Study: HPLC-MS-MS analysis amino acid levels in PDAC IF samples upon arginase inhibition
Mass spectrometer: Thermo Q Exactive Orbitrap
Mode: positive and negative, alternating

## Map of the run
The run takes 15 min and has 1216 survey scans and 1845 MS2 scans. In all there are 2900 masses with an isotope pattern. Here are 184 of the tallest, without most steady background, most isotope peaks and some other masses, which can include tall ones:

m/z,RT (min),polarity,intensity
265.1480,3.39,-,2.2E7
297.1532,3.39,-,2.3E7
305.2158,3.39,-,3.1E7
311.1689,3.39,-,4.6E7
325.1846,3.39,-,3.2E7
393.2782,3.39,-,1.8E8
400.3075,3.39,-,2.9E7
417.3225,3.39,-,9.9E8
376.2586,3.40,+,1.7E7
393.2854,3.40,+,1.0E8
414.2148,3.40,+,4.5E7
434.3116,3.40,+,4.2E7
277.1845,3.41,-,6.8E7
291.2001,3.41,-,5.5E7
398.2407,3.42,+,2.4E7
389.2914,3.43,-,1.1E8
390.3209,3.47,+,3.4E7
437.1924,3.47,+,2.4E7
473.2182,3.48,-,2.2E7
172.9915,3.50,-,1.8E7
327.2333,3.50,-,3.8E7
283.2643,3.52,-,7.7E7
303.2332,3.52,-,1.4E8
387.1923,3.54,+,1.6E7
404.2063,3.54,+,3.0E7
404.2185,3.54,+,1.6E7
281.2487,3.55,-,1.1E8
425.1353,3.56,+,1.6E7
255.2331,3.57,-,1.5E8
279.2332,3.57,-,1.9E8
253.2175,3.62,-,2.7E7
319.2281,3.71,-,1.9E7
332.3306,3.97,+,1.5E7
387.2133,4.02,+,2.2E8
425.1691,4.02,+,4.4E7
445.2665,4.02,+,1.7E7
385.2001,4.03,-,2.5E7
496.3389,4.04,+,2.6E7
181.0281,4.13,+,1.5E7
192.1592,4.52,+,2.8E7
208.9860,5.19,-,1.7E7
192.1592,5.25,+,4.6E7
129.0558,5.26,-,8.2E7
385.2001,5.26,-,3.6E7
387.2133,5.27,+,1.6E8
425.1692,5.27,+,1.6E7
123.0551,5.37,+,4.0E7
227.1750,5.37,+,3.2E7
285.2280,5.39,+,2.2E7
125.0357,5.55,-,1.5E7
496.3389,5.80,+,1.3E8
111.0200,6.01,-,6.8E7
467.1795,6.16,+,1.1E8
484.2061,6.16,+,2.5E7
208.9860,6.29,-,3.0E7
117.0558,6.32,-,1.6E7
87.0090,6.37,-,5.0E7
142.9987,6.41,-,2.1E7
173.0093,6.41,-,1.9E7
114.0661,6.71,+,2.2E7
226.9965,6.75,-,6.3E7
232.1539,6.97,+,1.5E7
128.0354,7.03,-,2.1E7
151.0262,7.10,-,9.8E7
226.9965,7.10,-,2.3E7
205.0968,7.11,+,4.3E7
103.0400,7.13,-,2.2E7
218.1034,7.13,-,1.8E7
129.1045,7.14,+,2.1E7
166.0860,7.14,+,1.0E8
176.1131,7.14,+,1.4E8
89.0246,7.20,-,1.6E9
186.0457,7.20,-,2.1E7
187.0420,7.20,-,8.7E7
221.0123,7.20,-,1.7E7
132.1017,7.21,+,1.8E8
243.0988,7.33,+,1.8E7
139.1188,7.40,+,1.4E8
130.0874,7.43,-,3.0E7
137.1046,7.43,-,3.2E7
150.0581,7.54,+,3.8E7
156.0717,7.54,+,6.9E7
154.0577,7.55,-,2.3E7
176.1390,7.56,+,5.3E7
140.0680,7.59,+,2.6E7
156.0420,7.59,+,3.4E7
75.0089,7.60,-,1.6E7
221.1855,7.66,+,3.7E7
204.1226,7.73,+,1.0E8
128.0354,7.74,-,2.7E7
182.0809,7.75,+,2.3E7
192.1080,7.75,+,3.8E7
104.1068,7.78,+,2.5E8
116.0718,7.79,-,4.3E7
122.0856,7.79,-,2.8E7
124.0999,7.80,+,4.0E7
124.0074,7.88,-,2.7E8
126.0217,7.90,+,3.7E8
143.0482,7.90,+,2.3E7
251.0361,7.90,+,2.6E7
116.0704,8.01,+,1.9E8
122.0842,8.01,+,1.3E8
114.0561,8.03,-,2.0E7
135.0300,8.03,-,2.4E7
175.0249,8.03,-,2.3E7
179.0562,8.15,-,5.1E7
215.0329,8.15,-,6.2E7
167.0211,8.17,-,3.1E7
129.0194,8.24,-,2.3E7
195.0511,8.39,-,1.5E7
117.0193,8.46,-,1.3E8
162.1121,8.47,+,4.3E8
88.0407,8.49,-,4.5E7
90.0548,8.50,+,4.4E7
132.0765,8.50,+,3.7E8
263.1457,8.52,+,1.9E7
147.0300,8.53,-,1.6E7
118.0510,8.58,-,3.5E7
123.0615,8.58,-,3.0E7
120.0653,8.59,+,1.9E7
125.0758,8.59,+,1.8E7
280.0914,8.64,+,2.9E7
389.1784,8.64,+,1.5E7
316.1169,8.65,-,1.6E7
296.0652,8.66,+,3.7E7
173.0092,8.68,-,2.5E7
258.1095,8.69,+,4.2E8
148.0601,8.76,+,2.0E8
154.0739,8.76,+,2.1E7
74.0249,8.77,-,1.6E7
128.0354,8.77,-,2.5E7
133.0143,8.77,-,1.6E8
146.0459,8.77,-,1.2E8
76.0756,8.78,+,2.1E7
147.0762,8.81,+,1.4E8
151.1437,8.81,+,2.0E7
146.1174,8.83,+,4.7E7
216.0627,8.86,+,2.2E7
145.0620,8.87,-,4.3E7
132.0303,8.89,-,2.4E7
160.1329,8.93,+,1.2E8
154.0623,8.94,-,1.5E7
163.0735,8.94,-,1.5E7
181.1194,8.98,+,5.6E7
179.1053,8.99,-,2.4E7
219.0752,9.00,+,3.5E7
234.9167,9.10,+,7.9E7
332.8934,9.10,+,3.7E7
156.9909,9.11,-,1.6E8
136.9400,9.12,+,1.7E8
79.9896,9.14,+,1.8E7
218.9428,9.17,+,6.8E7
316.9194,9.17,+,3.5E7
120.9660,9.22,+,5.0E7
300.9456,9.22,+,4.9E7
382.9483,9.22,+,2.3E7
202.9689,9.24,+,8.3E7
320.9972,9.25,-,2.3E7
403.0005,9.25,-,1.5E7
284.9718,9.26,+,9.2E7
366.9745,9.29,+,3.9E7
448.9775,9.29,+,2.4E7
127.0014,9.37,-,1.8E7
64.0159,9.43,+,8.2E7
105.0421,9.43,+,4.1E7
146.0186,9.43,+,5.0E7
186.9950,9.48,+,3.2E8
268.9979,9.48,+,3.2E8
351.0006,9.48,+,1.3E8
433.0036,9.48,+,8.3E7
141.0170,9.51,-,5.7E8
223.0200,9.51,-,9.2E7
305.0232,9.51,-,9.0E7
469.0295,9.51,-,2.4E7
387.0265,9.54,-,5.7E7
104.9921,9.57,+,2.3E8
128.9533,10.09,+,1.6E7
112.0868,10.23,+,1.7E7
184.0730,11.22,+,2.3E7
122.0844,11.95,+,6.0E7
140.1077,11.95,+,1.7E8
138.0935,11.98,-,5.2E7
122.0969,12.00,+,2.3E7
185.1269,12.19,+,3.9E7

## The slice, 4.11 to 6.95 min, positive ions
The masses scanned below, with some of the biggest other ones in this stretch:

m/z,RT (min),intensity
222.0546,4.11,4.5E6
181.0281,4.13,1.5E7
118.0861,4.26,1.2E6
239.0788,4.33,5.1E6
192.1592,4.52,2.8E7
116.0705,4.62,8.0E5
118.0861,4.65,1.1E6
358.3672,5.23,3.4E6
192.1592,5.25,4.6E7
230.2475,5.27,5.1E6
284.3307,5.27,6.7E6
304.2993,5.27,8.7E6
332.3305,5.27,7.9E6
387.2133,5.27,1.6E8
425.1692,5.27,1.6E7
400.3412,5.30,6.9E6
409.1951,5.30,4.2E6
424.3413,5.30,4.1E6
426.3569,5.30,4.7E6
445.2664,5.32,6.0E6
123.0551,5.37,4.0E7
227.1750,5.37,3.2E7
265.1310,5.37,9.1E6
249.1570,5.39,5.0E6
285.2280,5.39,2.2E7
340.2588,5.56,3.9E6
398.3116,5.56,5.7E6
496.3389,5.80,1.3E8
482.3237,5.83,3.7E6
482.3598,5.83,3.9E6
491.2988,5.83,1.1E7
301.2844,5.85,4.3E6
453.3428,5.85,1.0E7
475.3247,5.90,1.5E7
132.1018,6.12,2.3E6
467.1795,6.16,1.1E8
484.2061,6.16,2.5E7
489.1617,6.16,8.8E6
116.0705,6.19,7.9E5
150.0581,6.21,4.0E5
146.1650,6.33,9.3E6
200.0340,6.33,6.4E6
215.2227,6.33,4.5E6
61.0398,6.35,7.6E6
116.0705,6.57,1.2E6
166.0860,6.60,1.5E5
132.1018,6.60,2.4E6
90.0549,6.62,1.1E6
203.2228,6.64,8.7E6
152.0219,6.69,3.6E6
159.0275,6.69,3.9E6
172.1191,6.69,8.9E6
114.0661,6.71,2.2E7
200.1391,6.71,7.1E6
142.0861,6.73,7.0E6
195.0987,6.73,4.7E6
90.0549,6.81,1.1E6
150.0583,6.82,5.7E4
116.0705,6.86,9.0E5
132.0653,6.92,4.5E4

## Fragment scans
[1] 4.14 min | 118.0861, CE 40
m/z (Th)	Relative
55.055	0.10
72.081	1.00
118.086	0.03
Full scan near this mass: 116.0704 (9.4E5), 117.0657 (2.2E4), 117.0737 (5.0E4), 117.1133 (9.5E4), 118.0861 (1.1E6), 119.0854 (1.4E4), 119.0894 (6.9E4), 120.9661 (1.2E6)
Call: Composition C5H12NO2+; not identified further. Likely class: Carboxylic acids and derivatives.
Annotated peaks:
  55.055: C4H7+
  72.081: C4H10N+
  118.086: C5H12NO2+ precursor

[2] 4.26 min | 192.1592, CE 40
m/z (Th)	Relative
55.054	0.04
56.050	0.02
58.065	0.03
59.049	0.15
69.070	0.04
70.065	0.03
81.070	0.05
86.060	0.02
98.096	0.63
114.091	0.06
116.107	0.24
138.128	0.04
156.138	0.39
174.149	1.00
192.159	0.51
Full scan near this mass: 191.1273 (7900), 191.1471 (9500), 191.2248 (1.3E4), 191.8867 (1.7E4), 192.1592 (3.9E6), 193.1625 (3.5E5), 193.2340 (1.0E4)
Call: Putatively Triisopropanolamine (C9H21NO3, [M+H]+): CC(O)CN(CC(C)O)CC(C)O Regioisomers cannot be ruled out by MS2.
Annotated peaks:
  59.049: C3H7O+
  81.070: C6H9+
  98.096: C6H12N+
  114.091: C6H12NO+
  116.107: C6H14NO+
  138.128: C9H16N+
  156.138: C9H18NO+
  174.149: C9H20NO2+
  192.159: C9H22NO3+ precursor

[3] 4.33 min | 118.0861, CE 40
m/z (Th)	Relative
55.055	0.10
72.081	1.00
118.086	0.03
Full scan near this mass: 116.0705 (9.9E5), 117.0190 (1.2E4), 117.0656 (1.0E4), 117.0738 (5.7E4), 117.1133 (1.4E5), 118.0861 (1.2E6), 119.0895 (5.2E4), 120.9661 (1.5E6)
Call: Composition C5H12NO2+; not identified further. Likely class: Carboxylic acids and derivatives.
Annotated peaks:
  55.055: C4H7+
  72.081: C4H10N+
  118.086: C5H12NO2+ precursor

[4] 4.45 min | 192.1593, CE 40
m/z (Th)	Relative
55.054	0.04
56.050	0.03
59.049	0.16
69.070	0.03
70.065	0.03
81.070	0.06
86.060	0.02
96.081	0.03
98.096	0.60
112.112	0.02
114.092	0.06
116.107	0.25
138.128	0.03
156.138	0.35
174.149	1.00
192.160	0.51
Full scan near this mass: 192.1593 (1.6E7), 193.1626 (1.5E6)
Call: Putatively Triisopropanolamine (C9H21NO3, [M+H]+): CC(O)CN(CC(C)O)CC(C)O Stereochemistry is not determined.
Annotated peaks:
  59.049: C3H7O+
  81.070: C6H9+
  96.081: C6H10N+
  98.096: C6H12N+
  114.092: C6H12NO+
  116.107: C6H14NO+
  138.128: C9H16N+
  156.138: C9H18NO+
  174.149: C9H20NO2+
  192.160: C9H22NO3+ precursor

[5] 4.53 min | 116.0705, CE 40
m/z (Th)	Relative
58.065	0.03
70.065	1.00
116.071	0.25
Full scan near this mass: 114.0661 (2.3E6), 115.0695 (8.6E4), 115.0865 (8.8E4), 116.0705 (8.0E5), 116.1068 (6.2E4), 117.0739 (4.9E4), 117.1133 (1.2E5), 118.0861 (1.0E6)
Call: Ion C5H10NO2+, likely [M+H]+ of C5H9NO2; structure open. Likely class: Carboxylic acids and derivatives.
Annotated peaks:
  70.065: C4H8N+
  116.071: C5H10NO2+ precursor
Ranked candidates for C5H9NO2 [M+H]+:
  0.30 Proline, O=C(O)C1CCCN1
  0.70 something else

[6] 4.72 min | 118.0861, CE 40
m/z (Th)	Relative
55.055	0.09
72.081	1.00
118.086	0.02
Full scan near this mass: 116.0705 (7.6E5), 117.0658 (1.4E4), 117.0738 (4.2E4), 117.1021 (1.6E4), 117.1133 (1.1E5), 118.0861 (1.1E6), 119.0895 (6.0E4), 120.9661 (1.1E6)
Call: Composition C5H12NO2+; not identified further. Likely class: Carboxylic acids and derivatives.
Annotated peaks:
  55.055: C4H7+
  72.081: C4H10N+
  118.086: C5H12NO2+ precursor

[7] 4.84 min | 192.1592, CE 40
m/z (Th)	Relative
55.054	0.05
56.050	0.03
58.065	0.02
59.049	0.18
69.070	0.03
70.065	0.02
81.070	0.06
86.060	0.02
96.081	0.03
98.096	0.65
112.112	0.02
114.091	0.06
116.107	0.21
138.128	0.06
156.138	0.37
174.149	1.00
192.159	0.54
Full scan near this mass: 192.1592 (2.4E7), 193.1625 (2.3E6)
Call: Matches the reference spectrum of Triisopropanolamine. Formula C9H21NO3, ion [M+H]+, structure CC(O)CN(CC(C)O)CC(C)O.
Annotated peaks:
  59.049: C3H7O+
  81.070: C6H9+
  96.081: C6H10N+
  98.096: C6H12N+
  114.091: C6H12NO+
  116.107: C6H14NO+
  138.128: C9H16N+
  156.138: C9H18NO+
  174.149: C9H20NO2+
  192.159: C9H22NO3+ precursor

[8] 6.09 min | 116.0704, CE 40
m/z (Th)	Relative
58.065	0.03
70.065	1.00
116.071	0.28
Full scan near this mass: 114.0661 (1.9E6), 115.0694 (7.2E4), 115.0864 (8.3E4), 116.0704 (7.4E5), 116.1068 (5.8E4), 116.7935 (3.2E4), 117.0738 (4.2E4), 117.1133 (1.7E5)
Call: Tentatively Proline, O=C(O)C1CCCN1 (C5H9NO2, [M+H]+). Likely class: Carboxylic acids and derivatives.
Annotated peaks:
  70.065: C4H8N+
  116.071: C5H10NO2+ precursor
Ranked candidates for C5H9NO2 [M+H]+:
  0.59 Proline, O=C(O)C1CCCN1
  0.41 something else

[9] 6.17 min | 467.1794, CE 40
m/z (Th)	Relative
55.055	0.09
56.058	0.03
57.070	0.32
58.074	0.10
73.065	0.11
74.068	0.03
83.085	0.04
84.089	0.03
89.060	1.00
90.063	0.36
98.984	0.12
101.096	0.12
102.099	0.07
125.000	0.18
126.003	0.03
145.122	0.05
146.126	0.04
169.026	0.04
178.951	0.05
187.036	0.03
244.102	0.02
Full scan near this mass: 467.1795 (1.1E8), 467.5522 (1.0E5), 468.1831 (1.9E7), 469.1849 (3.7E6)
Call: Ion C16H37O11P2+, likely [M+H]+ of C16H36O11P2; structure open.
Annotated peaks:
  55.055: C4H7+
  57.070: C4H9+
  73.065: C4H9O+
  83.085: C6H11+
  89.060: C4H9O2+
  98.984: H4O4P+
  101.096: C6H13O+
  125.000: C2H6O4P+
  145.122: C8H17O2+
Ranked candidates for C16H36O11P2 [M+H]+:
  0.20 CCCCOCCOCCOP(=O)(O)OP(=O)(O)OCCOCCOCCCC (in silico)
  0.80 something else

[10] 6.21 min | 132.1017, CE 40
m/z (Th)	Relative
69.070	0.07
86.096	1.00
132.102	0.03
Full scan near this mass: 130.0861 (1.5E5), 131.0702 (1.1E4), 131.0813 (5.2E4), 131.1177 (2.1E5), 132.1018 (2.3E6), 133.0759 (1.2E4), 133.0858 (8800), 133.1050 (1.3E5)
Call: Ion C6H14NO2+, likely [M+H]+ of C6H13NO2; structure open. Likely class: Carboxylic acids and derivatives.
Annotated peaks:
  69.070: C5H9+
  86.096: C5H12N+
  132.102: C6H14NO2+ precursor
Ranked candidates for C6H13NO2 [M+H]+:
  0.34 Leucine, CC(C)CC(N)C(=O)O
  0.12 Norleucine, CCCCC(N)C(=O)O
  0.54 something else

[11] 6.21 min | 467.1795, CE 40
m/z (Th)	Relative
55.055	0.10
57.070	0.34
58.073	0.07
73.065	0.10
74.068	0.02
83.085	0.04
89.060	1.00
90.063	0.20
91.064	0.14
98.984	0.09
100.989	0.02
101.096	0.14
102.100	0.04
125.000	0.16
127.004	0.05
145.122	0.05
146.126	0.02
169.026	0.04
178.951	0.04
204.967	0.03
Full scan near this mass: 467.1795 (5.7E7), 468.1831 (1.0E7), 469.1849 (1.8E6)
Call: Ion C16H37O11P2+, likely [M+H]+ of C16H36O11P2; structure open.
Annotated peaks:
  55.055: C4H7+
  57.070: C4H9+
  73.065: C4H9O+
  83.085: C6H11+
  89.060: C4H9O2+
  98.984: H4O4P+
  101.096: C6H13O+
  125.000: C2H6O4P+
  145.122: C8H17O2+
Ranked candidates for C16H36O11P2 [M+H]+:
  0.20 CCCCOCCOCCOP(=O)(O)OP(=O)(O)OCCOCCOCCCC (in silico)
  0.80 something else

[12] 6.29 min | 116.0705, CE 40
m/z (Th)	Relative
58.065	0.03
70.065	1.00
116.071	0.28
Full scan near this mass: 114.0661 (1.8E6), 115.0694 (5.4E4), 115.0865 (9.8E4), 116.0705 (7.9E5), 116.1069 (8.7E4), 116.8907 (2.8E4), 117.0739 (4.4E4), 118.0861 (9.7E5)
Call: Tentatively Proline, O=C(O)C1CCCN1 (C5H9NO2, [M+H]+). Likely class: Carboxylic acids and derivatives.
Annotated peaks:
  70.065: C4H8N+
  116.071: C5H10NO2+ precursor
Ranked candidates for C5H9NO2 [M+H]+:
  0.59 Proline, O=C(O)C1CCCN1
  0.41 something else

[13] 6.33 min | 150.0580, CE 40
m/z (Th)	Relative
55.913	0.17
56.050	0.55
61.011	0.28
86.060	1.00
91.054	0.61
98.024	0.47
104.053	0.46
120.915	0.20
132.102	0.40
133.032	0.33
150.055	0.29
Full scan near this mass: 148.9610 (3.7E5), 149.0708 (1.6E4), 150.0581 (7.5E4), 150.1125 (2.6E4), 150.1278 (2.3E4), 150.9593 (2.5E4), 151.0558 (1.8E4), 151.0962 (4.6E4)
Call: [M+H]+ of C5H11NO2S, probably Methionine, CSCCC(N)C(=O)O.
Annotated peaks:
  56.050: C3H6N+
  61.011: C2H5S+
  86.060: C4H8NO+
  104.053: C4H10NS+
  133.032: C5H9O2S+
Ranked candidates for C5H11NO2S [M+H]+:
  0.73 Methionine, CSCCC(N)C(=O)O
  0.27 something else

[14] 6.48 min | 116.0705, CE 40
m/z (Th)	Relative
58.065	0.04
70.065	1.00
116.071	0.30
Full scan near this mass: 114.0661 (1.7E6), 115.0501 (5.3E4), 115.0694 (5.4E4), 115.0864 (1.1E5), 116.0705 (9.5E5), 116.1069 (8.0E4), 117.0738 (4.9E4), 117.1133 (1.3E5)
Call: Tentatively Proline, O=C(O)C1CCCN1 (C5H9NO2, [M+H]+). Likely class: Carboxylic acids and derivatives.
Annotated peaks:
  70.065: C4H8N+
  116.071: C5H10NO2+ precursor
Ranked candidates for C5H9NO2 [M+H]+:
  0.59 Proline, O=C(O)C1CCCN1
  0.41 something else

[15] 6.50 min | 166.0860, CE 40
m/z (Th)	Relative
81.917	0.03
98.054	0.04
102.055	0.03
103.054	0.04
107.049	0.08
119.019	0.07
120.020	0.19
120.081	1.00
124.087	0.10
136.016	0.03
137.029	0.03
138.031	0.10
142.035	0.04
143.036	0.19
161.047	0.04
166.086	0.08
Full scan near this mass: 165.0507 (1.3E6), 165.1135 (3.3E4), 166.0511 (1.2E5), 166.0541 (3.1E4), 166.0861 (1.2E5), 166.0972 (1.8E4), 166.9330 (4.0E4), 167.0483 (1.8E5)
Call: Ion C9H12NO2+, likely [M+H]+ of C9H11NO2; structure open. The spectrum may be mixed.
Annotated peaks:
  103.054: C8H7+
  107.049: C7H7O+
  120.020: C7H4O2+•
  120.081: C8H10N+
  166.086: C9H12NO2+ precursor
Ranked candidates:
  0.17 Cinnamic acid, O=C(O)C=Cc1ccccc1 as [M+NH4]+
  0.09 Phenylalanine, NC(Cc1ccccc1)C(=O)O as [M+H]+
  0.74 something else

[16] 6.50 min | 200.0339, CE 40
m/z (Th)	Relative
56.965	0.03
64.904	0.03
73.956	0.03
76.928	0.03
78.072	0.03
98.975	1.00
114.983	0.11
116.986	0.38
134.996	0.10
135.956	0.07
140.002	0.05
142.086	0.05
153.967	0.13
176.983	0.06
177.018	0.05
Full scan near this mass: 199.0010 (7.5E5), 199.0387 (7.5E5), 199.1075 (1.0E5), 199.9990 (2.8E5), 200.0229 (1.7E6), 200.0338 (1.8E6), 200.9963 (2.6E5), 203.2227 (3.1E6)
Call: Likely inorganic or metal-containing ion. The spectrum may be mixed.

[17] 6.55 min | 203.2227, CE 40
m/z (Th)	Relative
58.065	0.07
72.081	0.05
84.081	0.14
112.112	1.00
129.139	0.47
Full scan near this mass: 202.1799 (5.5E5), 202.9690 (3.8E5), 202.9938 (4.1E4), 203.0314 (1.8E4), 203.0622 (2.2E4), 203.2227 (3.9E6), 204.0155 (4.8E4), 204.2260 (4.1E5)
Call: Composition C10H27N4+; not identified further. Some main peaks are unassigned, so the spectrum may be mixed.

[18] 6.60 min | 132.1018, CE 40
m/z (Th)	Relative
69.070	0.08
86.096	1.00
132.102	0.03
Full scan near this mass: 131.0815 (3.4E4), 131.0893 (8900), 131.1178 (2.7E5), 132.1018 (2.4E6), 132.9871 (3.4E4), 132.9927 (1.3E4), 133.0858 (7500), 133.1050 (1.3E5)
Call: [M+H]+ of C6H13NO2; a weak lead is Isoleucine, CCC(C)C(N)C(=O)O or something close to it. Likely class: Carboxylic acids and derivatives.
Annotated peaks:
  69.070: C5H9+
  86.096: C5H12N+
  132.102: C6H14NO2+ precursor
Ranked candidates for C6H13NO2 [M+H]+:
  0.32 Isoleucine, CCC(C)C(N)C(=O)O
  0.09 Leucine, CC(C)CC(N)C(=O)O
  0.03 Norleucine, CCCCC(N)C(=O)O
  0.56 something else

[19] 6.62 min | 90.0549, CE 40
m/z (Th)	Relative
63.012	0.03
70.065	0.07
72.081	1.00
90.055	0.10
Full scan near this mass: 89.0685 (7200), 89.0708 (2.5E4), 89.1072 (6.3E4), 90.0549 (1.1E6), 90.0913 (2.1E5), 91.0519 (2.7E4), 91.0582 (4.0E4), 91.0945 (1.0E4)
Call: Tentative composition C3H8NO2+. Some main peaks are unassigned, so the spectrum may be mixed.

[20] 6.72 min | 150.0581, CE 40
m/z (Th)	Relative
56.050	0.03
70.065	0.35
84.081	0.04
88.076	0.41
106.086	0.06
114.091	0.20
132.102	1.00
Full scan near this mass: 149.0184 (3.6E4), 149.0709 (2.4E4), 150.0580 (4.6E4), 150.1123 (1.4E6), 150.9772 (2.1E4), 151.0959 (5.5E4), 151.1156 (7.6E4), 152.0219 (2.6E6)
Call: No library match. Formula: undetermined. Fragments with one fitting formula: 88.076 C4H10NO+, 70.065 C4H8N+. Commonly read as 70.065 (proline immonium), though other structures fit. The spectrum may be mixed.

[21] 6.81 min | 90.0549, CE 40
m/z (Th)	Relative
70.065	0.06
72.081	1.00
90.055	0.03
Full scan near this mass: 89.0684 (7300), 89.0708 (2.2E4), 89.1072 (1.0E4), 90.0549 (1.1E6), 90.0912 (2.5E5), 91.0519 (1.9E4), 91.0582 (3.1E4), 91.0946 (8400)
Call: Composition C3H8NO2+; not identified further. Some main peaks are unassigned, so the spectrum may be mixed.

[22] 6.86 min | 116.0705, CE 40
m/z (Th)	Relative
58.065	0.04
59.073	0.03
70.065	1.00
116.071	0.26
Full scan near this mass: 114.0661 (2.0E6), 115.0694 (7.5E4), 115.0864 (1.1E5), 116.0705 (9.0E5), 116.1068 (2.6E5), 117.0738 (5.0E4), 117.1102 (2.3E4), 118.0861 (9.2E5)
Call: [M+H]+ of C5H9NO2, probably Proline, O=C(O)C1CCCN1.
Annotated peaks:
  70.065: C4H8N+ pyrrolinium (proline/pyrrolidine immonium)
  116.071: C5H10NO2+ precursor
Ranked candidates for C5H9NO2 [M+H]+:
  0.72 Proline, O=C(O)C1CCCN1
  0.28 something else

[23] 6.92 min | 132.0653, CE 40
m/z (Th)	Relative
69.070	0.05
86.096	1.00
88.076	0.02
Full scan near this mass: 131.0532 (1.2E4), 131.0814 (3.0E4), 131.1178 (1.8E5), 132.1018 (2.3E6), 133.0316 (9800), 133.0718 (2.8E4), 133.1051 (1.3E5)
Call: Composition C5H10NO3+; not identified further. Some main peaks are unassigned, so the spectrum may be mixed. The spectrum may be mixed.

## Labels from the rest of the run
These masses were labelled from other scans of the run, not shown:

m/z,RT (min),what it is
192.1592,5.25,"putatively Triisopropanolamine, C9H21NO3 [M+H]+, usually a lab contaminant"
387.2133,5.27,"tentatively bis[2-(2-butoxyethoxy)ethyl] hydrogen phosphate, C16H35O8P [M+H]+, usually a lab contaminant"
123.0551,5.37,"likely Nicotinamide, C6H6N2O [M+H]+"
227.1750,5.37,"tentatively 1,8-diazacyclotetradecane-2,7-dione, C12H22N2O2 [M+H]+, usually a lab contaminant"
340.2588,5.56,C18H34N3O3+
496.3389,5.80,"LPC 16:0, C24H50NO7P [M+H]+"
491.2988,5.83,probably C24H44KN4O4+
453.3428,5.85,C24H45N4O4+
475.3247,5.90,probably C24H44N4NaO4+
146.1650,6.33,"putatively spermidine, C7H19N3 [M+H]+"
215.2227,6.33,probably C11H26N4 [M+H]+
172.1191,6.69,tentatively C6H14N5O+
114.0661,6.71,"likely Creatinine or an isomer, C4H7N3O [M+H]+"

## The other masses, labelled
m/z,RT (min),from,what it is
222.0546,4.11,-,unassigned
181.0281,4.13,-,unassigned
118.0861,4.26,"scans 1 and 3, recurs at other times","C5H12NO2+ (perhaps background, or a peak's tail)"
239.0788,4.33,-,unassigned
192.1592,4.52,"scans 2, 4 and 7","putatively Triisopropanolamine, C9H21NO3 [M+H]+, usually a lab contaminant"
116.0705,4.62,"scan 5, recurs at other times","probably C5H9NO2 [M+H]+ (perhaps background, or a peak's tail)"
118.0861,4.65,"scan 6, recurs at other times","C5H12NO2+ (perhaps background, or a peak's tail)"
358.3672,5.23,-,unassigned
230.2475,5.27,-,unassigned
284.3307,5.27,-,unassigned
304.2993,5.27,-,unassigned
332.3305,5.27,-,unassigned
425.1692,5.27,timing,"probably [M+K]+ of the molecule that gives 387.2133 (C16H35O8P), usually a lab contaminant"
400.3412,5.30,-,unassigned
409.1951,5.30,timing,"probably [M+Na]+ of the molecule that gives 387.2133 (C16H35O8P), usually a lab contaminant"
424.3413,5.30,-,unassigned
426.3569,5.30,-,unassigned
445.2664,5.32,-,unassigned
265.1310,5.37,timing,"probably [M+K]+ of the molecule that gives 227.1750 (tentatively 1,8-diazacyclotetradecane-2,7-dione), usually a lab contaminant"
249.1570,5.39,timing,"probably [M+Na]+ of the molecule that gives 227.1750 (tentatively 1,8-diazacyclotetradecane-2,7-dione), usually a lab contaminant"
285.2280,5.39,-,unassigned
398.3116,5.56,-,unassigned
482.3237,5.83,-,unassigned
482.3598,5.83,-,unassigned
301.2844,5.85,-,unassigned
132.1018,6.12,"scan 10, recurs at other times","probably C6H13NO2 [M+H]+ (perhaps background, or a peak's tail)"
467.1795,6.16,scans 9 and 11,probably C16H36O11P2 [M+H]+
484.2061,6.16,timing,probably [M+NH4]+ of the molecule that gives 467.1795 (C16H36O11P2)
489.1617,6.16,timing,probably [M+Na]+ of the molecule that gives 467.1795 (C16H36O11P2)
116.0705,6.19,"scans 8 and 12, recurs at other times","tentatively Proline, C5H9NO2 [M+H]+ (perhaps background, or a peak's tail)"
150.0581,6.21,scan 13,"likely Methionine, C5H11NO2S [M+H]+"
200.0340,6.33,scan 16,probably an inorganic or metal-containing ion
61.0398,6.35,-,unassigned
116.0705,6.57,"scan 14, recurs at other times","tentatively Proline, C5H9NO2 [M+H]+ (perhaps background, or a peak's tail)"
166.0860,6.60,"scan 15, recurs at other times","probably C9H11NO2 [M+H]+ (the spectrum may be mixed) (perhaps background, or a peak's tail)"
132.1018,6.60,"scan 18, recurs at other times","tentatively Isoleucine or an isomer, C6H13NO2 [M+H]+ (perhaps background, or a peak's tail)"
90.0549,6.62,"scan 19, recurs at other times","tentatively C3H8NO2+ (the spectrum may be mixed) (perhaps background, or a peak's tail)"
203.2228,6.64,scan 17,probably C10H27N4+ (the spectrum may be mixed)
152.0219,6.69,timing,probably [M+K]+ of the molecule that gives 114.0661 (likely Creatinine or an isomer)
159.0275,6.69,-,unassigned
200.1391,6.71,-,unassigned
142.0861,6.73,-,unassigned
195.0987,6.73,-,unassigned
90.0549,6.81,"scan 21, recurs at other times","probably C3H8NO2+ (the spectrum may be mixed) (perhaps background, or a peak's tail)"
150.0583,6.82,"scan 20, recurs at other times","unassigned (perhaps background, or a peak's tail)"
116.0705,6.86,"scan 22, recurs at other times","likely Proline, C5H9NO2 [M+H]+ (perhaps background, or a peak's tail)"
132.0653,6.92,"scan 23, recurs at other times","probably C5H10NO3+ (the spectrum may be mixed) (perhaps background, or a peak's tail)"

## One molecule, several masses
- At 5.27 min, 3 masses probably come from one molecule, tentatively bis[2-(2-butoxyethoxy)ethyl] hydrogen phosphate (C16H35O8P), usually a lab contaminant: 387.2133 [M+H]+, 409.1951 [M+Na]+ and 425.1692 [M+K]+.
- At 5.37 min, 3 masses probably come from one molecule, tentatively 1,8-diazacyclotetradecane-2,7-dione (C12H22N2O2), usually a lab contaminant: 227.1750 [M+H]+, 249.1570 [M+Na]+ and 265.1310 [M+K]+.
- At 6.16 min, 3 masses probably come from one molecule, C16H36O11P2: 467.1795 [M+H]+, 489.1617 [M+Na]+ and 484.2061 [M+NH4]+.
- At 6.71 min, 2 masses probably come from one molecule, likely Creatinine or an isomer (C4H7N3O): 114.0661 [M+H]+ and 152.0219 [M+K]+.